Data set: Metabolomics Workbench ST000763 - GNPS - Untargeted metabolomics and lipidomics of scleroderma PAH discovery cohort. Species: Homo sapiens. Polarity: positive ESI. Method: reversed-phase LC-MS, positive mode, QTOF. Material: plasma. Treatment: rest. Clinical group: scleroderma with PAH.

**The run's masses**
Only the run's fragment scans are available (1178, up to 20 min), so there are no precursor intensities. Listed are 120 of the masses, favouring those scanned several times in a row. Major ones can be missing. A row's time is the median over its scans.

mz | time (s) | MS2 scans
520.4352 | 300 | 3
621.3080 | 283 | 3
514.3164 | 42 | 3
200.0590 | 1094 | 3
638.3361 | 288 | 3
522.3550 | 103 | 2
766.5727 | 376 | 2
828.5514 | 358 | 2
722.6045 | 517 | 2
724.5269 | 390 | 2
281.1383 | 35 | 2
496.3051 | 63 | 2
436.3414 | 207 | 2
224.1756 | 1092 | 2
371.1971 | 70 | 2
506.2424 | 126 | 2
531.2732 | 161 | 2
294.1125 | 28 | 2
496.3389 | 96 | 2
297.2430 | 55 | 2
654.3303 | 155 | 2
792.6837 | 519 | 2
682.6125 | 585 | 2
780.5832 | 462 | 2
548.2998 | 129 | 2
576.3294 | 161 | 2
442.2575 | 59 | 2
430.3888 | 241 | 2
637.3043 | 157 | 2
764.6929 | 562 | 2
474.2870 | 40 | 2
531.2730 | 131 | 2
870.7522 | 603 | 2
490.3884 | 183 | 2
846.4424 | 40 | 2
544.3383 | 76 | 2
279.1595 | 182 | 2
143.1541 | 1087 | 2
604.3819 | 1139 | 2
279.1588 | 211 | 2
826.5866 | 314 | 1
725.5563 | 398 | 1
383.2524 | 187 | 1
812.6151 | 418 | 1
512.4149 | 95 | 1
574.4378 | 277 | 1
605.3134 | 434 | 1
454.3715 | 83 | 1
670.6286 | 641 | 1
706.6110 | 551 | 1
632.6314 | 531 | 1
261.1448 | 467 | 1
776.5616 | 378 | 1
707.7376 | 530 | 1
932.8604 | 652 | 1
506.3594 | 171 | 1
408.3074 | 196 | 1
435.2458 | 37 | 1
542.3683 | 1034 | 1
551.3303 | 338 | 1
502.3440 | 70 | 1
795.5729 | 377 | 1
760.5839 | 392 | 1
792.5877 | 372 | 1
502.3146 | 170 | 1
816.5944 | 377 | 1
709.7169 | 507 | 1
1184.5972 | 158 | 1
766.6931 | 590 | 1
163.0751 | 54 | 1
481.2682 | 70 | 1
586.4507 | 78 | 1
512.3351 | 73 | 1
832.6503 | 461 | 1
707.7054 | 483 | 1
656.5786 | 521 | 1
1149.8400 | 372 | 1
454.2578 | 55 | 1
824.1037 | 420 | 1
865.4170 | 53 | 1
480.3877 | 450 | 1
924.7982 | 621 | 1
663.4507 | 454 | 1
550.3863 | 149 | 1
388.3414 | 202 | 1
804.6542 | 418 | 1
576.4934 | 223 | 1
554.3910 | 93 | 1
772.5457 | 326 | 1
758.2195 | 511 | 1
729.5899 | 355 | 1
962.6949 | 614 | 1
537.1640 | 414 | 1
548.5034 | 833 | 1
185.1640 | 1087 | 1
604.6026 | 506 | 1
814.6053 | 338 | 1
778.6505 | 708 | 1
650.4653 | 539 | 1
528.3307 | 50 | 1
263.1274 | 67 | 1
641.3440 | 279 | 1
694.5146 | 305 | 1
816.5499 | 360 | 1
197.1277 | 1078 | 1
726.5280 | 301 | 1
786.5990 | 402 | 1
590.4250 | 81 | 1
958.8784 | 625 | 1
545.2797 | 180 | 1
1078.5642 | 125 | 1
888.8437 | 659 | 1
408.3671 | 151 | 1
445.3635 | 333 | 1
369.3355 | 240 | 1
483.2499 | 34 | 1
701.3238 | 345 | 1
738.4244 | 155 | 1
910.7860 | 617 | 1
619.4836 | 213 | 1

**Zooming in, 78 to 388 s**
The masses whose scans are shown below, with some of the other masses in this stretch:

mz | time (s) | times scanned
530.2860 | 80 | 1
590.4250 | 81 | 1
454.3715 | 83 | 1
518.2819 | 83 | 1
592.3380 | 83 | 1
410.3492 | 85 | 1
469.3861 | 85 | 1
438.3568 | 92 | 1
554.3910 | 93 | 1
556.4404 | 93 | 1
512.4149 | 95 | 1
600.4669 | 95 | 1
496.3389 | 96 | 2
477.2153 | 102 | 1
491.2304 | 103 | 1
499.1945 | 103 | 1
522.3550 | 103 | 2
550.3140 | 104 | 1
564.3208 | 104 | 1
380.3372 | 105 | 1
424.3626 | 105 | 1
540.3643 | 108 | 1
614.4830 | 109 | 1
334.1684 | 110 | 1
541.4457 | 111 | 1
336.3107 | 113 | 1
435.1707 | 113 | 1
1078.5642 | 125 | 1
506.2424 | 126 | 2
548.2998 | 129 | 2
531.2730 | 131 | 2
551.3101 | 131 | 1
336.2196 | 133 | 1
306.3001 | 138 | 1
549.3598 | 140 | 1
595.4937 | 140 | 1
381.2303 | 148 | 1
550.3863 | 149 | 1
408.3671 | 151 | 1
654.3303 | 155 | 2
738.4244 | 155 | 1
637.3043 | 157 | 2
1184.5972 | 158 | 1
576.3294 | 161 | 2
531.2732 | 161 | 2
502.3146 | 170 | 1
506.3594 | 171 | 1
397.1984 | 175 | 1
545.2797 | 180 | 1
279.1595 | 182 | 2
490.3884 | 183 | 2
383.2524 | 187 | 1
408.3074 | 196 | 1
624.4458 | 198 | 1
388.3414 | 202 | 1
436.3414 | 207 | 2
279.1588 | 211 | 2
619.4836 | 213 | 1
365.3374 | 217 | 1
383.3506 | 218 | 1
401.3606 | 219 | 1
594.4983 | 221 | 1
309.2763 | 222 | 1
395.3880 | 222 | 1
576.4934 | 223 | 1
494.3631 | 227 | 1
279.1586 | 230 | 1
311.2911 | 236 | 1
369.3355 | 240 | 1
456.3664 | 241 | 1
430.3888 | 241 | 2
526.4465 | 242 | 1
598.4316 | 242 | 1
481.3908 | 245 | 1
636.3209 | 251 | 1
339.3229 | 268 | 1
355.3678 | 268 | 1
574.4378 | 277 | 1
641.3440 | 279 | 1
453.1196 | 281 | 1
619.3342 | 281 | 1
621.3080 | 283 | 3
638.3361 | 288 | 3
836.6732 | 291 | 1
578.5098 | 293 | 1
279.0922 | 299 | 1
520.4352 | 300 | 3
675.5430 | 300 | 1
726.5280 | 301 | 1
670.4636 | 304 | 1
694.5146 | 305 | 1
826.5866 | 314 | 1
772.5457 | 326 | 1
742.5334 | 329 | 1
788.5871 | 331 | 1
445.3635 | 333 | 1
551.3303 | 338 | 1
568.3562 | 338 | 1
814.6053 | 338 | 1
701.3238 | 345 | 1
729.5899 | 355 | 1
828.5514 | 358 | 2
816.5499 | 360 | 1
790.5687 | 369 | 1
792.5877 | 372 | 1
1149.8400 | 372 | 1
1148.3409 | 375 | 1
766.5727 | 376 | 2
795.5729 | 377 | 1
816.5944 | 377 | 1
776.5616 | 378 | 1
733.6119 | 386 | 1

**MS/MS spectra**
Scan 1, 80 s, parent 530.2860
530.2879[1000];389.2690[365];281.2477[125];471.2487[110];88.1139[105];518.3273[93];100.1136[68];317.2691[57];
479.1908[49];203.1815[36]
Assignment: Ion formula probably C26H45NO8P+.
Fragment ions:
  281.2477 = C18H33O2+
  317.2691 = C18H37O4+
  389.2690 = C24H37O4+
  471.2487 = C24H40O7P+ (loss of C2H5NO)
  530.2879 = C26H45NO8P+ precursor

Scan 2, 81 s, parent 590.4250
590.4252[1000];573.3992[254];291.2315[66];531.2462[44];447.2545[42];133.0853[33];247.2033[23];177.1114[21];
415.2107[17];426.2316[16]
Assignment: [M+NH4]+ of C31H56O9; a weak lead is CCCCCCCCCc1ccc(OCCOCCOCCOCCOCCOCCOCCOCCO)cc1 or something close to it.
Fragment ions:
  291.2315 = C19H31O2+
  573.3992 = C31H57O9+ (loss of NH3)
  590.4252 = C31H60NO9+ precursor
Structure candidates for C31H56O9 [M+NH4]+, most likely first:
  CCCCCCCCCc1ccc(OCCOCCOCCOCCOCCOCCOCCOCCO)cc1 (43%)
  CCCCCCC(C)(C)c1ccc(OCCOCCOCCOCCOCCOCCOCCOCCO)cc1 (11%)
  CCCCC(CCCC)c1ccc(OCCOCCOCCOCCOCCOCCOCCOCCO)cc1 (4%)
  CCC(C)CCC(CC)c1ccc(OCCOCCOCCOCCOCCOCCOCCOCCO)cc1 (4%)
  something else (38%)

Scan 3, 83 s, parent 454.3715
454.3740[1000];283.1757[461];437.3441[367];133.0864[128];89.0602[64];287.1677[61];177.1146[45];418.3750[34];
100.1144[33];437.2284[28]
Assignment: Ion C23H52NO7+, likely [M+NH4]+ of C23H48O7; structure open. This scan alone may not settle the call.
Fragment ions:
  89.0602 = C4H9O2+
  133.0864 = C6H13O3+
  283.1757 = C12H27O7+
  454.3740 = C23H52NO7+ precursor
Structure candidates for C23H48O7 [M+NH4]+, most likely first:
  CCCCCCCCCCCOCCOCCOCCOCCOCCOCCO (32%)
  something else (68%)

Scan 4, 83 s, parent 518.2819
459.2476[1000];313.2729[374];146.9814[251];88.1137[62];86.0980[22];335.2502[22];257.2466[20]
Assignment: Formula candidates: C23H46NNaO8P+ 0.09. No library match.

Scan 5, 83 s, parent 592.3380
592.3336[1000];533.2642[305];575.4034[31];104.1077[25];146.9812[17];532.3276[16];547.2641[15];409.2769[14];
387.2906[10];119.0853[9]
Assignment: Probably LPC 22:5, C30H52NO7P, as [M+Na]+.
Fragment ions:
  104.1077 = C5H14NO+
  146.9812 = C2H5NaO4P+
  533.2642 = C27H43NaO7P+ (loss of C3H9N)
  592.3336 = C30H52NNaO7P+ precursor

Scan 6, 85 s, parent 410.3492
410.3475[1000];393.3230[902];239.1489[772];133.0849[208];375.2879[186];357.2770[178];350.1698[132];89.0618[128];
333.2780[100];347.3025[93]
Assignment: Ion formula probably C21H48NO6+. This scan alone may not settle the call.
Fragment ions:
  239.1489 = C10H23O6+
  393.3230 = C21H45O6+ (loss of NH3)
  410.3475 = C21H48NO6+ precursor
Structure candidates for C21H44O6 [M+NH4]+, most likely first:
  2-[2-[2-[2-(2-undecoxyethoxy)ethoxy]ethoxy]ethoxy]ethanol, CCCCCCCCCCCOCCOCCOCCOCCOCCO (24%)
  CCCCCCCCCC(C)OCCOCCOCCOCCOCCO (9%)
  CCCCCCCC(C)CCOCCOCCOCCOCCOCCO (4%)
  something else (63%)

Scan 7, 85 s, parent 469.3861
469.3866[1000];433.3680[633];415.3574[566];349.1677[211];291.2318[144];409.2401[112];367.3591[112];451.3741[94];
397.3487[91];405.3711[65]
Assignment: Neutral losses: 2 H2O to 433.3680, 3 H2O to 415.3574, CH2O2 + H2O to 405.3711. No formula scored well. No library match.

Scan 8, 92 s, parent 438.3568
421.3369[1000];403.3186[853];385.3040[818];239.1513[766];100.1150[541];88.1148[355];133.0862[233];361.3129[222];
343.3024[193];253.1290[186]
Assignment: Ion formula probably C26H48NO4+. This scan alone may not settle the call.

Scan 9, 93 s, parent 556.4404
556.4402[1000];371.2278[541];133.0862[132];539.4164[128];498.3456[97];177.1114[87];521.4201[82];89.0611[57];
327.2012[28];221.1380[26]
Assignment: [M+NH4]+ of C28H58O9; a weak lead is Octaethylene glycol monododecyl ether, CCCCCCCCCCCCOCCOCCOCCOCCOCCOCCOCCOCCO or something close to it.
Fragment ions:
  133.0862 = C6H13O3+
  177.1114 = C8H17O4+
  221.1380 = C10H21O5+
  327.2012 = C14H31O8+
  371.2278 = C16H35O9+
  539.4164 = C28H59O9+ (loss of NH3)
  556.4402 = C28H62NO9+ precursor

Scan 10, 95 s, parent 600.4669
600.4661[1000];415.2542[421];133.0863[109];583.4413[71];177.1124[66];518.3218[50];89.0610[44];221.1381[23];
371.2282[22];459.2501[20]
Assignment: [M+NH4]+ of C30H62O10; a weak lead is Polidocanol, CCCCCCCCCCCCOCCOCCOCCOCCOCCOCCOCCOCCOCCO or something close to it.
Fragment ions:
  133.0863 = C6H13O3+
  177.1124 = C8H17O4+
  221.1381 = C10H21O5+
  371.2282 = C16H35O9+
  415.2542 = C18H39O10+
  583.4413 = C30H63O10+ (loss of NH3)
  600.4661 = C30H66NO10+ precursor

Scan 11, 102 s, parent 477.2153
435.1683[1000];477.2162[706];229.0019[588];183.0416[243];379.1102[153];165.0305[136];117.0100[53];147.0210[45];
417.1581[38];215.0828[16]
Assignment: Ion formula probably C22H39O7P2+. Likely class: Benzene and substituted derivatives.
Fragment ions:
  147.0210 = C5H8O3P+
  165.0305 = C5H10O4P+
  229.0019 = C5H11O6P2+
  435.1683 = C19H33O7P2+ (loss of C3H6)
  477.2162 = C22H39O7P2+ precursor

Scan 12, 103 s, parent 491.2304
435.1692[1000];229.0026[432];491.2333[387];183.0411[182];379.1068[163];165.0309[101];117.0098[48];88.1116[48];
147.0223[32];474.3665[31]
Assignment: Ion formula probably C23H41O7P2+.
Fragment ions:
  165.0309 = C5H10O4P+
  229.0026 = C5H11O6P2+
  379.1068 = C15H25O7P2+
  435.1692 = C19H33O7P2+ (loss of C4H8)
  491.2333 = C23H41O7P2+ precursor

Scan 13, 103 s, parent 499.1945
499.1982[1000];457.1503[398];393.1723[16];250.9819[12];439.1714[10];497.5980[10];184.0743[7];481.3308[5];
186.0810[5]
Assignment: Ion formula probably C22H38NaO7P2+. This ion alone may not settle the call.
Fragment ions:
  457.1503 = C19H32NaO7P2+ (loss of C3H6)
  499.1982 = C22H38NaO7P2+ precursor

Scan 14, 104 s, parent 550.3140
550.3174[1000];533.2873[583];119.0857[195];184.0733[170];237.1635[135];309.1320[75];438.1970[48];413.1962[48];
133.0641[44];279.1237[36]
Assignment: Neutral losses: NH3 to 533.2873. By mass alone: 119.0857 C9H11+. Formula candidates: C26H49NO9P+ 0.47; C33H44NO6+ 0.34; C28H44N3O8+ 0.09. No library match.

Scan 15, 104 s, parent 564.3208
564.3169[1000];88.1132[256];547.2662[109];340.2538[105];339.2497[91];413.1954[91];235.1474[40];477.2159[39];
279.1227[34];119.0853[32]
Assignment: By mass alone: 119.0853 C9H11+. No formula scored well. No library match.

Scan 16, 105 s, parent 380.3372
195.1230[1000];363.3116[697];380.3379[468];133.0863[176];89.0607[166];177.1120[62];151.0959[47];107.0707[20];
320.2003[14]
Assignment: Likely 3,6,9,12-Tetraoxatetracosan-1-ol, CCCCCCCCCCCCOCCOCCOCCOCCO or a close isomer (C20H42O5, [M+NH4]+).
Fragment ions:
  151.0959 = C6H15O4+
  195.1230 = C8H19O5+
  363.3116 = C20H43O5+ (loss of NH3)
  380.3379 = C20H46NO5+ precursor

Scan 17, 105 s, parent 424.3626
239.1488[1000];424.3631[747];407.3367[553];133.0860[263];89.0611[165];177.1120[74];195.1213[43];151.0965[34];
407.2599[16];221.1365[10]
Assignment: Likely Laureth-5, CCCCCCCCCCCCOCCOCCOCCOCCOCCO or a close isomer (C22H46O6, [M+NH4]+).
Fragment ions:
  239.1488 = C10H23O6+
  407.3367 = C22H47O6+ (loss of NH3)
  424.3631 = C22H50NO6+ precursor

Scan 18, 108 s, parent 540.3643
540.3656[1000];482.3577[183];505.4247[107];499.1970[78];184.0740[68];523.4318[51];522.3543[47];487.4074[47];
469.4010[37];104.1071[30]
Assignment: A weak lead: LPC 18:0;O or its isomer PC O-18:0;O, C26H54NO8P, [M+H]+.
Fragment ions:
  104.1071 = C5H14NO+
  184.0740 = C5H15NO4P+
  482.3577 = C24H53NO6P+ (loss of C2H2O2)
  522.3543 = C26H53NO7P+ (loss of H2O)
  540.3656 = C26H55NO8P+ precursor

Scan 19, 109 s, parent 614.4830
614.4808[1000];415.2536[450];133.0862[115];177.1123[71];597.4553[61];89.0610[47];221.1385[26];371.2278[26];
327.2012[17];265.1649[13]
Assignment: Ion C31H68NO10+, likely [M+NH4]+ of C31H64O10; structure open.
Fragment ions:
  133.0862 = C6H13O3+
  177.1123 = C8H17O4+
  221.1385 = C10H21O5+
  371.2278 = C16H35O9+
  415.2536 = C18H39O10+
  597.4553 = C31H65O10+ (loss of NH3)
  614.4808 = C31H68NO10+ precursor
Structure candidates for C31H64O10 [M+NH4]+, most likely first:
  CCCCCCCCCCCCCOCCOCCOCCOCCOCCOCCOCCOCCOCCO (5%)
  CCCCCCCC(CCCCC)OCCOCCOCCOCCOCCOCCOCCOCCOCCO (5%)
  CCCCCCCCCCCC(C)OCCOCCOCCOCCOCCOCCOCCOCCOCCO (in silico) (3%)
  something else (87%)

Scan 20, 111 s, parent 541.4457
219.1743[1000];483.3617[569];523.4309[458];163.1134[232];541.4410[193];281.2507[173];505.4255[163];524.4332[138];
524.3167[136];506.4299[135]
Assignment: Ion formula probably C32H61O6+. This scan alone may not settle the call.

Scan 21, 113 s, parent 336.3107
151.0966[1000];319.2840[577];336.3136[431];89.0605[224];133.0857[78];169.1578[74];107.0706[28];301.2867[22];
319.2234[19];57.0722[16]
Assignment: Likely Triethylene Glycol Monododecyl Ether, CCCCCCCCCCCCOCCOCCOCCO or a close isomer (C18H38O4, [M+NH4]+).
Fragment ions:
  151.0966 = C6H15O4+
  169.1578 = C11H21O+
  319.2840 = C18H39O4+ (loss of NH3)
  336.3136 = C18H42NO4+ precursor

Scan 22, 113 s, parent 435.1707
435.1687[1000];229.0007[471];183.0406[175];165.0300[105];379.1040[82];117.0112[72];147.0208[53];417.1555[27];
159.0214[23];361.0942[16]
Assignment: Ion formula probably C19H33O7P2+. This scan alone may not settle the call.

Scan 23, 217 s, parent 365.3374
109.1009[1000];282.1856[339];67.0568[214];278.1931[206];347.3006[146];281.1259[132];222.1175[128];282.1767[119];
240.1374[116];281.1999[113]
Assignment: By mass alone: 109.1009 C8H13+. No formula scored well. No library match.

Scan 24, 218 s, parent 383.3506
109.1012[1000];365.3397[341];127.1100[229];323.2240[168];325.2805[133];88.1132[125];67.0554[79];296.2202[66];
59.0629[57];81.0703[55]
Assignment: Ion formula probably C24H47O3+. This ion alone may not settle the call.
Fragment ions:
  81.0703 = C6H9+
  109.1012 = C8H13+
  365.3397 = C24H45O2+ (loss of H2O)

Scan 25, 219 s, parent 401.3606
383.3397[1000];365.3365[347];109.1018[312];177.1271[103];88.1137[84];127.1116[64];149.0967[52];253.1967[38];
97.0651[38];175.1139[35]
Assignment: Ion formula C24H49O4+; adduct and structure open. This scan alone may not settle the call.

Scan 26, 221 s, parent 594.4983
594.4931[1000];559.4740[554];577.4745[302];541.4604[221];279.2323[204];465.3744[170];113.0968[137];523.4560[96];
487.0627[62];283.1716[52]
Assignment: Neutral losses: NH3 to 577.4745. By mass alone: 113.0968 C7H13O+. No formula scored well. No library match.

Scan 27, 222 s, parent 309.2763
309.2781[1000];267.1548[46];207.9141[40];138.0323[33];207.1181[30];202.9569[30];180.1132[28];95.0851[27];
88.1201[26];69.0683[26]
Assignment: By mass alone: 95.0851 C7H11+. No formula scored well. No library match.

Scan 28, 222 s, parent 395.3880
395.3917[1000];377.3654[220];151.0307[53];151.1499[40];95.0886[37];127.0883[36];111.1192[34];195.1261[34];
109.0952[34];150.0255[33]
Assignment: No formula scored well. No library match.

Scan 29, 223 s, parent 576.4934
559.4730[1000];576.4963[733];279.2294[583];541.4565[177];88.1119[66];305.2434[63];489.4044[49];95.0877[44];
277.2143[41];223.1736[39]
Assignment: Ion formula probably C36H66NO4+. This scan alone may not settle the call.
Fragment ions:
  88.1119 = C5H14N+
  559.4730 = C36H63O4+ (loss of NH3)
  576.4963 = C36H66NO4+ precursor

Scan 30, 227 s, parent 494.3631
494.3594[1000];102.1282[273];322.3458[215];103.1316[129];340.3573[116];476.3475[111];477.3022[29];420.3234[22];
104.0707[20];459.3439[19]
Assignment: Probably LPE O-20:1, C25H52NO6P, as [M+H]+.
Fragment ions:
  102.1282 = C6H16N+
  104.0707 = C4H10NO2+
  322.3458 = C22H44N+
  340.3573 = C22H46NO+
  420.3234 = C22H47NO4P+ (loss of C3H6O2)
  476.3475 = C25H51NO5P+ (loss of H2O)
  494.3594 = C25H53NO6P+ precursor

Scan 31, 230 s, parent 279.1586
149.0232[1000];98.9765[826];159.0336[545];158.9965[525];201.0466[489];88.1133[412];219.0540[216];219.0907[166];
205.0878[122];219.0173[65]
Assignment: Ion formula probably C16H23O4+. Possibly formed in the source. Much of the strong signal is not assigned to this ion.

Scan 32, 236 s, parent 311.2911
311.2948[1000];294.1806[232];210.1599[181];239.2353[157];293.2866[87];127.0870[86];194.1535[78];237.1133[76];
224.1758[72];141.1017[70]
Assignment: No formula scored well. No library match.

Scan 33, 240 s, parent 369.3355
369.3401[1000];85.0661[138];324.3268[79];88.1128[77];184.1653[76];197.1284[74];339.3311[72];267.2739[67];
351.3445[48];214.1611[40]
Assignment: By mass alone: 88.1128 C5H14N+. No formula scored well. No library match.

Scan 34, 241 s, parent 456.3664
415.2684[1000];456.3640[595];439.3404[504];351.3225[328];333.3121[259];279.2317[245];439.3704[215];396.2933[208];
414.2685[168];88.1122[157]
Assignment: Neutral losses: NH3 to 439.3404. By mass alone: 88.1122 C5H14N+. No formula scored well. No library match.

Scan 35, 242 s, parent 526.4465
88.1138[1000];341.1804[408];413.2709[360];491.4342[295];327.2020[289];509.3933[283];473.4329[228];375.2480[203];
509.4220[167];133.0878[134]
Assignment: Neutral losses: NH3 to 509.4220. No formula scored well. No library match.

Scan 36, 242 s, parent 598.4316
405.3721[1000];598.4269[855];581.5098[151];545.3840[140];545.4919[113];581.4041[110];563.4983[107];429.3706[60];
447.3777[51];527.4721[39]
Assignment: Neutral losses: NH3 to 581.4041. No formula scored well. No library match.

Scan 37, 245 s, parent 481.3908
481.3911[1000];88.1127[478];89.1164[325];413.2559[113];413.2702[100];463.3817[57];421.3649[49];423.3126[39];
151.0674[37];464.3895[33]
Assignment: Neutral losses: H2O to 463.3817. By mass alone: 88.1127 C5H14N+. No formula scored well. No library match.

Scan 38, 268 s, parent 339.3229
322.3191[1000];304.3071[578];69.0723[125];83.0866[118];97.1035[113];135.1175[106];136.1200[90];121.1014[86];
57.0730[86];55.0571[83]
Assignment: By mass alone: 135.1175 C10H15+, 121.1014 C9H13+, 83.0866 C6H11+. No formula scored well. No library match.

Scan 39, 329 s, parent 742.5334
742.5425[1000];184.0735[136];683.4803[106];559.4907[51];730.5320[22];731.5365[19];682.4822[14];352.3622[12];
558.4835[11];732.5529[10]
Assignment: Ion formula probably C41H77NO8P+.

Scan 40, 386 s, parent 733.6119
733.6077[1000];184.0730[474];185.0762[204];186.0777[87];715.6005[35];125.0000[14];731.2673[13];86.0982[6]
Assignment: Ion formula probably C41H84N2O6P+. What was isolated is the M+2 isotope of that ion.

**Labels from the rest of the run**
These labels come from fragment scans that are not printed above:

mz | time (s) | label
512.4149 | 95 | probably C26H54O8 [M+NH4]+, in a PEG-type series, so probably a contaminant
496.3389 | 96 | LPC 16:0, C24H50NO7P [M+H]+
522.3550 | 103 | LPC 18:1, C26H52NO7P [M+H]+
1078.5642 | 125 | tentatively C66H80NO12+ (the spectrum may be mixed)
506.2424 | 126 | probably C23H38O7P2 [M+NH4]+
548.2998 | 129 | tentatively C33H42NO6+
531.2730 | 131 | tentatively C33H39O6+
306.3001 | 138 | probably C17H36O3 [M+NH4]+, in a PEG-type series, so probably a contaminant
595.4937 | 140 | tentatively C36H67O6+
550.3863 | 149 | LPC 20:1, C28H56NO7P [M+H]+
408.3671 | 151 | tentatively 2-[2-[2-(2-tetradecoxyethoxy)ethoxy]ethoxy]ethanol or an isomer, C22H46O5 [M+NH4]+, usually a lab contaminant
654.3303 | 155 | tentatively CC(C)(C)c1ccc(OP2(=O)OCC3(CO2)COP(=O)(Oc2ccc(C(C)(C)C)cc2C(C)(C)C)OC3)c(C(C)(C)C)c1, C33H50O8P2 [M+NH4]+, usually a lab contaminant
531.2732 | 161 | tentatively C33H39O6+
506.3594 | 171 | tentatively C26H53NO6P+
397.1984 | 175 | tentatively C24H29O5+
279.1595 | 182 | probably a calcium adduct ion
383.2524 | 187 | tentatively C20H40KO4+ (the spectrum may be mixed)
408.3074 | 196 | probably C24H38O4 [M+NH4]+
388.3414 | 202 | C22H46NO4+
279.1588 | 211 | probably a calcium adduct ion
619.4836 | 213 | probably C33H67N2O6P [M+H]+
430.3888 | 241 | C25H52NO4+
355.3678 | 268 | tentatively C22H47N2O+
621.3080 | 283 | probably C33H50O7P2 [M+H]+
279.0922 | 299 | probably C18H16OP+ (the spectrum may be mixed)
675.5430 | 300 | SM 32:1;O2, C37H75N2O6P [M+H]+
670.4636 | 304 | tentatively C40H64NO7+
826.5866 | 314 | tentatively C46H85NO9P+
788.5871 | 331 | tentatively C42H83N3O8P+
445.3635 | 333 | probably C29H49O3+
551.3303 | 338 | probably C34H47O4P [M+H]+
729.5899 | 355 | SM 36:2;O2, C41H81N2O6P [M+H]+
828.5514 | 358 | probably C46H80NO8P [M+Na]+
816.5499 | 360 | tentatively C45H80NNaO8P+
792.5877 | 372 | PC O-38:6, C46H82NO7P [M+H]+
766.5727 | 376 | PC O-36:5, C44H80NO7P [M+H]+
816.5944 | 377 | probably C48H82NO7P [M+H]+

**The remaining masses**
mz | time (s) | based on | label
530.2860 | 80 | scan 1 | tentatively C26H45NO8P+
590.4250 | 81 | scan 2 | tentatively CCCCCCCCCc1ccc(OCCOCCOCCOCCOCCOCCOCCOCCO)cc1 or an isomer, C31H56O9 [M+NH4]+, usually a lab contaminant
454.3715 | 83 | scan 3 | probably C23H48O7 [M+NH4]+
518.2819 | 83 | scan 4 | not assigned
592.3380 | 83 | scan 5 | likely LPC 22:5, C30H52NO7P [M+Na]+
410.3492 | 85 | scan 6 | tentatively C21H48NO6+
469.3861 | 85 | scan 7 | not assigned
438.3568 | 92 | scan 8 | tentatively C26H48NO4+
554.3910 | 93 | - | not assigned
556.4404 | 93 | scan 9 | tentatively Octaethylene glycol monododecyl ether or an isomer, C28H58O9 [M+NH4]+, usually a lab contaminant
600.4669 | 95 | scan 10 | tentatively Polidocanol or an isomer, C30H62O10 [M+NH4]+, usually a lab contaminant
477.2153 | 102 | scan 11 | tentatively C22H39O7P2+
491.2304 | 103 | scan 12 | tentatively C23H41O7P2+
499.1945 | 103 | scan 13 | tentatively C22H38NaO7P2+
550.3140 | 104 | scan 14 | not assigned
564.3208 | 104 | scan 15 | not assigned
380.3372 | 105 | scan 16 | likely 3,6,9,12-Tetraoxatetracosan-1-ol or an isomer, C20H42O5 [M+NH4]+, usually a lab contaminant
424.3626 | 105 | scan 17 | likely Laureth-5 or an isomer, C22H46O6 [M+NH4]+, usually a lab contaminant
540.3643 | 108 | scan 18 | tentatively LPC 18:0;O or its isomer PC O-18:0;O, C26H54NO8P [M+H]+
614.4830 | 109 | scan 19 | probably C31H64O10 [M+NH4]+, in a PEG-type series, so probably a contaminant
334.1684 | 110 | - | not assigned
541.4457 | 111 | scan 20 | tentatively C32H61O6+
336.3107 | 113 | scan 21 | likely Triethylene Glycol Monododecyl Ether or an isomer, C18H38O4 [M+NH4]+, usually a lab contaminant
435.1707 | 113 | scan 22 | tentatively C19H33O7P2+
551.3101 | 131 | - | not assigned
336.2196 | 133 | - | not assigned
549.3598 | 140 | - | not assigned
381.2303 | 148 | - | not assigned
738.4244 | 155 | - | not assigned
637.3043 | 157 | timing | probably [M+H]+ of the molecule that gives 654.3303 (C33H50O8P2), usually a lab contaminant
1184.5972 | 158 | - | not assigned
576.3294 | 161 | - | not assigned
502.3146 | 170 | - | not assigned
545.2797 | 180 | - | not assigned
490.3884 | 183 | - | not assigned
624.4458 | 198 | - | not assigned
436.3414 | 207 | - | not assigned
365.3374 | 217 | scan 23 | not assigned
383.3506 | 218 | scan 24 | tentatively C24H47O3+
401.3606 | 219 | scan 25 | probably C24H49O4+
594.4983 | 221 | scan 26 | not assigned
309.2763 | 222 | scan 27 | not assigned
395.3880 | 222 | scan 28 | not assigned
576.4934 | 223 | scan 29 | tentatively C36H66NO4+
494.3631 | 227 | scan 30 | likely LPE O-20:1, C25H52NO6P [M+H]+
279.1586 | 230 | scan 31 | tentatively C16H23O4+ (the spectrum may be mixed)
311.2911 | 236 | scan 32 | not assigned
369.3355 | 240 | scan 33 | not assigned
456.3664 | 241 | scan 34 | not assigned
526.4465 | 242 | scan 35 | not assigned
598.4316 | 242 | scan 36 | not assigned
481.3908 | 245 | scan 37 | not assigned
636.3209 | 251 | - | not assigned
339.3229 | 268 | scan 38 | not assigned
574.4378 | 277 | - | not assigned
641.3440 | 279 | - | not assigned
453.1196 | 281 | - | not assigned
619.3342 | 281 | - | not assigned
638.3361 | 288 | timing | probably [M+NH4]+ of the molecule that gives 621.3080 (C33H50O7P2)
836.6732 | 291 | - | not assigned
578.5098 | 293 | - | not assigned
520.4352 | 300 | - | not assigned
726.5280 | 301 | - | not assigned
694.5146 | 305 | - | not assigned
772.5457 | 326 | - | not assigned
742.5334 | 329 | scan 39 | tentatively C41H77NO8P+
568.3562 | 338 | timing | probably [M+NH4]+ of the molecule that gives 551.3303 (C34H47O4P)
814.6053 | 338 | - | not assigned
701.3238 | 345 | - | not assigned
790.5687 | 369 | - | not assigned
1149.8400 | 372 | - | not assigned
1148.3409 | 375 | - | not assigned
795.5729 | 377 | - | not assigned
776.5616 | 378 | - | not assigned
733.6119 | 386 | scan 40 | perhaps an isotope peak of C41H84N2O6P+

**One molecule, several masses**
- At 155 s, 2 masses probably come from one molecule, tentatively CC(C)(C)c1ccc(OP2(=O)OCC3(CO2)COP(=O)(Oc2ccc(C(C)(C)C)cc2C(C)(C)C)OC3)c(C(C)(C)C)c1 (C33H50O8P2), usually a lab contaminant: 654.3303 [M+NH4]+ and 637.3043 [M+H]+.
- At 283 s, 2 masses probably come from one molecule, C33H50O7P2: 621.3080 [M+H]+ and 638.3361 [M+NH4]+.
- At 338 s, 2 masses probably come from one molecule, C34H47O4P: 551.3303 [M+H]+ and 568.3562 [M+NH4]+.